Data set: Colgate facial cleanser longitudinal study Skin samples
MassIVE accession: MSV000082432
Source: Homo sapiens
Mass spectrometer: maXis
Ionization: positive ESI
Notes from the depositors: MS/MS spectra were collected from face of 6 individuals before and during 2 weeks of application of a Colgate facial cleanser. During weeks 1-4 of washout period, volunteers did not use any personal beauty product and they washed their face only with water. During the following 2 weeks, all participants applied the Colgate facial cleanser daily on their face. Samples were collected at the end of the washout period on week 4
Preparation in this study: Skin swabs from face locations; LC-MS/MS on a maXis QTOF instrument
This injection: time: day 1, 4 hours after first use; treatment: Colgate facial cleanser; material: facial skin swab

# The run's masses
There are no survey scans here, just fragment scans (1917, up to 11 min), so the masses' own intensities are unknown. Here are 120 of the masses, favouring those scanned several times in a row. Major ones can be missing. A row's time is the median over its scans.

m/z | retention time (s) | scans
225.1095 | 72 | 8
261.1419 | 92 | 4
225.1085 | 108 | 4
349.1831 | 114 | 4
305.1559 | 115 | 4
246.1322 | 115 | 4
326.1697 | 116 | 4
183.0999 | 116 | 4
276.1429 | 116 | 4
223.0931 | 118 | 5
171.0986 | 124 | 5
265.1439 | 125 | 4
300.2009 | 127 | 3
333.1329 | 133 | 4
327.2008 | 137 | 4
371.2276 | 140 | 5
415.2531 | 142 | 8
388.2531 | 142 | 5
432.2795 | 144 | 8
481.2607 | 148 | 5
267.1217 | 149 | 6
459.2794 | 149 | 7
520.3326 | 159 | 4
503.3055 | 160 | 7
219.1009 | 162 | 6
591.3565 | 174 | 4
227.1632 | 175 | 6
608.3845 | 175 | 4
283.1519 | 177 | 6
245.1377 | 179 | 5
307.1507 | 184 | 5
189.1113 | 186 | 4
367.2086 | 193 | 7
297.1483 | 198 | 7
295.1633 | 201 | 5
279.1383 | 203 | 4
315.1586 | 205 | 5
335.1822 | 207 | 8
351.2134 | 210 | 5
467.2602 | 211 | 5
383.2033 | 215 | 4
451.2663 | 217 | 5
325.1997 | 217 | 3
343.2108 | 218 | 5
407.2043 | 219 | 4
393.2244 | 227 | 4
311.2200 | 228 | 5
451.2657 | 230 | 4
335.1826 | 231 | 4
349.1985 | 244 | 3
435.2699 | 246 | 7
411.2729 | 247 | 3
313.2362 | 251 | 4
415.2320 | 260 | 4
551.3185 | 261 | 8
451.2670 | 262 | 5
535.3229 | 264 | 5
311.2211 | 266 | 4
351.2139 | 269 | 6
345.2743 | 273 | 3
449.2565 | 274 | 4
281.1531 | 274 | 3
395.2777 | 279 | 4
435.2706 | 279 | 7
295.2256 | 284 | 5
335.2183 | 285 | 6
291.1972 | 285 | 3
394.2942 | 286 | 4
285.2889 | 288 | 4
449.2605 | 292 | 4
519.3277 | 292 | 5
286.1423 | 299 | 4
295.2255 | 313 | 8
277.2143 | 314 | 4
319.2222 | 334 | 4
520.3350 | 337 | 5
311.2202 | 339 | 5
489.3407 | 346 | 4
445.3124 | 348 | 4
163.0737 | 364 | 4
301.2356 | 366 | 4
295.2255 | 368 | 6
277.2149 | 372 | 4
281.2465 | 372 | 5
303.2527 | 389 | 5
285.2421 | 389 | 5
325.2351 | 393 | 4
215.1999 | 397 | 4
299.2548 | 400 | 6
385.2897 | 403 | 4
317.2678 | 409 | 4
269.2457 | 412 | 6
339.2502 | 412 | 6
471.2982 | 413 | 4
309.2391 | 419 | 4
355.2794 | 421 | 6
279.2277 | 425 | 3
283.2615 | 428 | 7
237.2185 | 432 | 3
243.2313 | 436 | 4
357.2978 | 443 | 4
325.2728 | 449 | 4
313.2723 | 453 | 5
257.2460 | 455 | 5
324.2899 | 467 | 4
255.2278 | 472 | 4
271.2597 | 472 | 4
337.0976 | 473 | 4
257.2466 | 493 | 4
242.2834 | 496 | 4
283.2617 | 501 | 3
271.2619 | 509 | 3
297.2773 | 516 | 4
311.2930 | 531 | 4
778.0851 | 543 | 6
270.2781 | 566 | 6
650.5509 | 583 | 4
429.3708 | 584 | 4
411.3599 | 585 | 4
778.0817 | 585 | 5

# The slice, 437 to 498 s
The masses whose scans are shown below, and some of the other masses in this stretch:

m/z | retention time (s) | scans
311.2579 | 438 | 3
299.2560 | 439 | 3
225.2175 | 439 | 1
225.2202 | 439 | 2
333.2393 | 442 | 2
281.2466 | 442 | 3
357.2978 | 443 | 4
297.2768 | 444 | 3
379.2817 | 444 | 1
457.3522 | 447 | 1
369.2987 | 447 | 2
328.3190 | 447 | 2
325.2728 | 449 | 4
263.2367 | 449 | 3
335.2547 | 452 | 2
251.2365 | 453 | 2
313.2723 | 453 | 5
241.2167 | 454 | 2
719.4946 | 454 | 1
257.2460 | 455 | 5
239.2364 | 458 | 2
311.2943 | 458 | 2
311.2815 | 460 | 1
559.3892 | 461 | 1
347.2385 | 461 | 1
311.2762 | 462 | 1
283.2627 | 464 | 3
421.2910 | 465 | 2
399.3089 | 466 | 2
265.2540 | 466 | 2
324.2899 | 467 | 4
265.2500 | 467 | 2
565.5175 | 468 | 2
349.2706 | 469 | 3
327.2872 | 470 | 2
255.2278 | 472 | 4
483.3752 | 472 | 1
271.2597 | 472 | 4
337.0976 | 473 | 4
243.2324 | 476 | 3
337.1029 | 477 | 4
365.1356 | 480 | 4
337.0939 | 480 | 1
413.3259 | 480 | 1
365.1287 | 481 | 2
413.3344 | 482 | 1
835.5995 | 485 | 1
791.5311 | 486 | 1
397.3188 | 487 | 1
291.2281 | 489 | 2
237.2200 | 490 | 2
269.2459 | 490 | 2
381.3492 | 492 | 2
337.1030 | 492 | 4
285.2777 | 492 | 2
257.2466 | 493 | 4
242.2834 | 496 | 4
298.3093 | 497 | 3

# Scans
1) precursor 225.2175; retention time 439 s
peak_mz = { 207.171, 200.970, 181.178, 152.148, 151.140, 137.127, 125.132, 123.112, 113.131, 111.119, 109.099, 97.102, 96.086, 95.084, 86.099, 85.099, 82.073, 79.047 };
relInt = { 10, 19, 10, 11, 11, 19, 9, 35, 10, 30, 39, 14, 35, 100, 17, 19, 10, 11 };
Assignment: Unknown.

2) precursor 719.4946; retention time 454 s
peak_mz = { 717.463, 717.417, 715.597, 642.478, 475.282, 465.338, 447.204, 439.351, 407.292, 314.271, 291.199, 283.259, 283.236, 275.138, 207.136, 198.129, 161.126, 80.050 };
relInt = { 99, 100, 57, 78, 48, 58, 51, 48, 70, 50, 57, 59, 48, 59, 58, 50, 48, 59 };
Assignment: Ion formula probably C36H72NaO12+. This ion alone may not settle the call.

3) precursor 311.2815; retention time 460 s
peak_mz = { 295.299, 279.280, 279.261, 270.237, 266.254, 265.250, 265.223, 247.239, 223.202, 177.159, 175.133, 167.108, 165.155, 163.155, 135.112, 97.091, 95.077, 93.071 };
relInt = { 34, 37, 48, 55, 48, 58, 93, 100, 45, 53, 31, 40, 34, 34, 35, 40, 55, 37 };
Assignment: Small ions: 163.155 C6H19N4O+.

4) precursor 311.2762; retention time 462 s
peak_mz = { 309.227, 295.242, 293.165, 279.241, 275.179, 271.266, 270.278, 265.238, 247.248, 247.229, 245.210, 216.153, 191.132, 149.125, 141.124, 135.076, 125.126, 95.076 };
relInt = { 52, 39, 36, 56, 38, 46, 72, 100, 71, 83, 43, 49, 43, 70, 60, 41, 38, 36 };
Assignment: Not annotated.

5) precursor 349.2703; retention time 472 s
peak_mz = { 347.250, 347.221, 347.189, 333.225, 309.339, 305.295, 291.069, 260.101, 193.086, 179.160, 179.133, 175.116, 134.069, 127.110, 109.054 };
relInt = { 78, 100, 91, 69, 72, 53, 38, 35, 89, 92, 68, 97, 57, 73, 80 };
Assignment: Ion formula probably C22H37O3+. This scan alone may not settle the call.

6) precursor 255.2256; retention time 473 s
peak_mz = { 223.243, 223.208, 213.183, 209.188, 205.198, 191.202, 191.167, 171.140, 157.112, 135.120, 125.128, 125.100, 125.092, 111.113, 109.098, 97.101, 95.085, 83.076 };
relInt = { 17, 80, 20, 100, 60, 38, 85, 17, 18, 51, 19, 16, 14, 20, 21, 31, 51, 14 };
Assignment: Unassigned.

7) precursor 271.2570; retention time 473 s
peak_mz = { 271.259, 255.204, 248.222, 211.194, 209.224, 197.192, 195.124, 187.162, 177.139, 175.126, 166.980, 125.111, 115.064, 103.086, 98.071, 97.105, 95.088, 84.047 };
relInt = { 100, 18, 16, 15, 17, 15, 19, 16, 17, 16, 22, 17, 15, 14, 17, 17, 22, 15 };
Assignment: No confident match or formula.

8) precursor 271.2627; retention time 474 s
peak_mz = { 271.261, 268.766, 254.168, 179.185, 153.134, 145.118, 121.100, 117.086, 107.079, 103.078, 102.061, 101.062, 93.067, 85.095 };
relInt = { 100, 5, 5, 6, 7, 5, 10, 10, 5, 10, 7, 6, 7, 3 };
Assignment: Ion formula probably C17H35O2+.

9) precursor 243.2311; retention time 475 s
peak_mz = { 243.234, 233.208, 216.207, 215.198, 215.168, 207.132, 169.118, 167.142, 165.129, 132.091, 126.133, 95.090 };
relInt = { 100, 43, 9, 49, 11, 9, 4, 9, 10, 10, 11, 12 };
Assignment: Ion formula probably C15H31O2+. This scan alone may not settle the call.

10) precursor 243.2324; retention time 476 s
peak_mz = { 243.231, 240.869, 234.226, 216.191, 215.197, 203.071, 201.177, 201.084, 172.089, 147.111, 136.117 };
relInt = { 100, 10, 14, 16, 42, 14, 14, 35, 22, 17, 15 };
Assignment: Composition C15H31O2+; not identified further. This scan alone may not settle the call.

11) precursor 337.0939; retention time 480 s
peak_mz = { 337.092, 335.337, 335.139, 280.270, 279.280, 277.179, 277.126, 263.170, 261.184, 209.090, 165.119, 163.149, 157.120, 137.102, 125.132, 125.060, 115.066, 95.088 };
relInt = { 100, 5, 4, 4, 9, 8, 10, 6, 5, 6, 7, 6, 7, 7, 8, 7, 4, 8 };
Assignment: Small ions: 125.132 C9H17+.

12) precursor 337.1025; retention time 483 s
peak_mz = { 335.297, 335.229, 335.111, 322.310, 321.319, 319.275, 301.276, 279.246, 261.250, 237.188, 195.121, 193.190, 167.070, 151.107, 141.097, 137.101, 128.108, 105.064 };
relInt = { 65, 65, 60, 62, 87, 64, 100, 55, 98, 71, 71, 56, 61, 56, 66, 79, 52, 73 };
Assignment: Small ions: 151.107 C5H15N2O3+, 128.108 C7H14NO+.

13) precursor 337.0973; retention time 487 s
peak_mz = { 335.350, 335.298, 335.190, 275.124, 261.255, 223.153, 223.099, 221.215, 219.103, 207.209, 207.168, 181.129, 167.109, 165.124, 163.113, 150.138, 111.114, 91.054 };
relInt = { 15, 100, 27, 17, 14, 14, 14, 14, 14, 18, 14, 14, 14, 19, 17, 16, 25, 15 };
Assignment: Small ions: 163.113 C11H15O+, 91.054 C7H7+.

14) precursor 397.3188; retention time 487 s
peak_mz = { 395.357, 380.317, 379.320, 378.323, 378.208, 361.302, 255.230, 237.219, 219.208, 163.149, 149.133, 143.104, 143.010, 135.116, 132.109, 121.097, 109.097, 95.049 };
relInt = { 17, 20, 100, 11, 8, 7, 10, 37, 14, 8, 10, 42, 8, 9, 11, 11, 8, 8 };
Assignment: Small ions: 163.149 C12H19+, 149.133 C11H17+.

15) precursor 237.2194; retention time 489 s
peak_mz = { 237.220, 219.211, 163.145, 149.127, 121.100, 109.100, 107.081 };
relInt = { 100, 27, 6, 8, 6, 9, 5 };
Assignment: Ion formula probably C16H29O+. This scan alone may not settle the call. (p = 0.82).
Assigned peaks:
  109.100 C8H13+
  121.100 C9H13+
  219.211 C16H27+
  237.220 C16H29O+ precursor

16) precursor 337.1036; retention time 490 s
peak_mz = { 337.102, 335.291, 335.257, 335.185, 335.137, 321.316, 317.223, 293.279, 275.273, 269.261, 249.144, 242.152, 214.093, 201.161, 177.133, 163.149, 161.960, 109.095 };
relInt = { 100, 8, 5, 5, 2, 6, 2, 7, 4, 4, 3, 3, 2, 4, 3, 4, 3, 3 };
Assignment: Ion formula probably C18H18NaO5+. This scan alone may not settle the call.

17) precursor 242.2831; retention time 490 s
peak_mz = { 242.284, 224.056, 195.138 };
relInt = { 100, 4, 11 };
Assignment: Ion formula probably C16H36N+. This scan alone may not settle the call.

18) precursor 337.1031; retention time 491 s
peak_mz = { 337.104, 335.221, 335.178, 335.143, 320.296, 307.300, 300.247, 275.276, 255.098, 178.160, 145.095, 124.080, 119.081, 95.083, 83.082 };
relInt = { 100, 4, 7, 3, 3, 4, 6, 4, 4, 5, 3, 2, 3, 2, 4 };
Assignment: Ion formula probably C18H18NaO5+. This scan alone may not settle the call.

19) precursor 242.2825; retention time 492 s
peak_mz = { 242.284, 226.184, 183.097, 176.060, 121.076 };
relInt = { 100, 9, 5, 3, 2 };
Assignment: Ion formula probably C16H36N+.

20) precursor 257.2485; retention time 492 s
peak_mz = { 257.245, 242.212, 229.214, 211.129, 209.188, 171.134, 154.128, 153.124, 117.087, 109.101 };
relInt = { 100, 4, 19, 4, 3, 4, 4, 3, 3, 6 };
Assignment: Composition C16H33O2+; not identified further.

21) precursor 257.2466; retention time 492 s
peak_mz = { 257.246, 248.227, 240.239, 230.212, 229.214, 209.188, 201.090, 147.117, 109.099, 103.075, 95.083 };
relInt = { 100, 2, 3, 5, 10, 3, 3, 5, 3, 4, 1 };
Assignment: Ion formula probably C16H33O2+.

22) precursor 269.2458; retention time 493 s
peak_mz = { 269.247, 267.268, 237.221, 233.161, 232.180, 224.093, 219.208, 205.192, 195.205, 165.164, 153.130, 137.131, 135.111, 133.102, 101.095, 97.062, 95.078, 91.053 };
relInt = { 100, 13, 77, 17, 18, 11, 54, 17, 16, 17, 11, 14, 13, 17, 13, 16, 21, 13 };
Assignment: Probably FA 16:1 methyl ester, C17H32O2, as [M+H]+.

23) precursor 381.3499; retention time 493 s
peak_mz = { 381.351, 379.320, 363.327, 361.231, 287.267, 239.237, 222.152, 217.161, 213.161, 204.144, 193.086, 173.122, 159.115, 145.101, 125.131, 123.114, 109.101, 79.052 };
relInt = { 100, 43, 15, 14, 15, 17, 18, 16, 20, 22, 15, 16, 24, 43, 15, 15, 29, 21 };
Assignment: Ion formula probably C28H45+. This scan alone may not settle the call. Some main peaks are unassigned, so the spectrum may be mixed.

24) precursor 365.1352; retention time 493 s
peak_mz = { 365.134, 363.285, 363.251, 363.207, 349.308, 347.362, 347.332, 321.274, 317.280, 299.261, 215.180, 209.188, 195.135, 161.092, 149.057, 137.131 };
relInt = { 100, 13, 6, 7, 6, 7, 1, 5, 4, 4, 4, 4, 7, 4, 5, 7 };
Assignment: Ion formula probably C20H22NaO5+. This scan alone may not settle the call.

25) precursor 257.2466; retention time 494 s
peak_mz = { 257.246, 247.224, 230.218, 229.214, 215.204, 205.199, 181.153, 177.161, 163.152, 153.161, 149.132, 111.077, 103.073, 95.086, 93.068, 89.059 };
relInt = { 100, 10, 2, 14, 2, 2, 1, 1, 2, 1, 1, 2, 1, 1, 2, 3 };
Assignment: Composition C16H33O2+; not identified further. This scan alone may not settle the call.

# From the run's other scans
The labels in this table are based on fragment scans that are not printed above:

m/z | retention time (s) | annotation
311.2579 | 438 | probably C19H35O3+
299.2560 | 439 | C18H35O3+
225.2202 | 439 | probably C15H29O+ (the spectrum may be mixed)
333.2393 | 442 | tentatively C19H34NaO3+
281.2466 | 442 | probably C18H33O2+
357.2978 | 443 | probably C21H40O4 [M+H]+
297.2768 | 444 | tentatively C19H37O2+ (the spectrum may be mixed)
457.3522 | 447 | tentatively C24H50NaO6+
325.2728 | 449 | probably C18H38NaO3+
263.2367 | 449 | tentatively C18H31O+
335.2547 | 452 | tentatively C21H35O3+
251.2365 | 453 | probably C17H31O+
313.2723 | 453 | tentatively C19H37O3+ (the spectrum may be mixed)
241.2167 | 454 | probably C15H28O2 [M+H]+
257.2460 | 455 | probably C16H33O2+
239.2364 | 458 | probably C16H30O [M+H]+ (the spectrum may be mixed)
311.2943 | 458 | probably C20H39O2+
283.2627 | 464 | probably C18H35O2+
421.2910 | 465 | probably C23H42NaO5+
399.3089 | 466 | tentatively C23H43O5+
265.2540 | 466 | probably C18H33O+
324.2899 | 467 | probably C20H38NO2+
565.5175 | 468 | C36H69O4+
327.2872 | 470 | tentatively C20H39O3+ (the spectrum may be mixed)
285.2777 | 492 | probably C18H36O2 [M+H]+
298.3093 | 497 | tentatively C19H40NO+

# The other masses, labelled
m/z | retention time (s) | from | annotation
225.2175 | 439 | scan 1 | not assigned
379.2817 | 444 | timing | probably [M+Na]+ of the molecule that gives 357.2978 (C21H40O4)
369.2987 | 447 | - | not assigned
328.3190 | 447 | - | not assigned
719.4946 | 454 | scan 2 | tentatively C36H72NaO12+
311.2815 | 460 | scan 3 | not assigned
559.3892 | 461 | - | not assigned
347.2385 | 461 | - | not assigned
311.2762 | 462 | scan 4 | not assigned
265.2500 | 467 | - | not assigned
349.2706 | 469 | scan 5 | tentatively C22H37O3+
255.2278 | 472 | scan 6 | not assigned
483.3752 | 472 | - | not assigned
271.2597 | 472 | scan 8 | tentatively C17H35O2+
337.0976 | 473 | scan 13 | not assigned
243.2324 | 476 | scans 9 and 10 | tentatively C15H31O2+
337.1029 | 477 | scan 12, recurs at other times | not assigned (perhaps background, or a peak's tail)
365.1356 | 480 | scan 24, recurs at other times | tentatively C20H22NaO5+ (perhaps background, or a peak's tail)
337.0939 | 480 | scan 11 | not assigned
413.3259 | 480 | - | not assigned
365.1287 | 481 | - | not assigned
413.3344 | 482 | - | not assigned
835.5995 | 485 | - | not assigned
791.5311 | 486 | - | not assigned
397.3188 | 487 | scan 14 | not assigned
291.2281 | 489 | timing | probably [M+Na]+ of the molecule that gives 269.2459 (likely FA 16:1 methyl ester)
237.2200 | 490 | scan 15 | tentatively C16H29O+
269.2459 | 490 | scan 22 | likely FA 16:1 methyl ester, C17H32O2 [M+H]+
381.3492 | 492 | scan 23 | tentatively C28H45+ (the spectrum may be mixed)
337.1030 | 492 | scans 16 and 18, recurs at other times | tentatively C18H18NaO5+ (perhaps background, or a peak's tail)
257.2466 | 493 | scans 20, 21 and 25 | probably C16H33O2+
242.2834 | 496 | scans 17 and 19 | tentatively C16H36N+

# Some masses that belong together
- At 443 s, 2 masses probably come from one molecule, C21H40O4: 357.2978 [M+H]+ and 379.2817 [M+Na]+.
- At 490 s, 2 masses probably come from one molecule, likely FA 16:1 methyl ester (C17H32O2): 269.2459 [M+H]+ and 291.2281 [M+Na]+.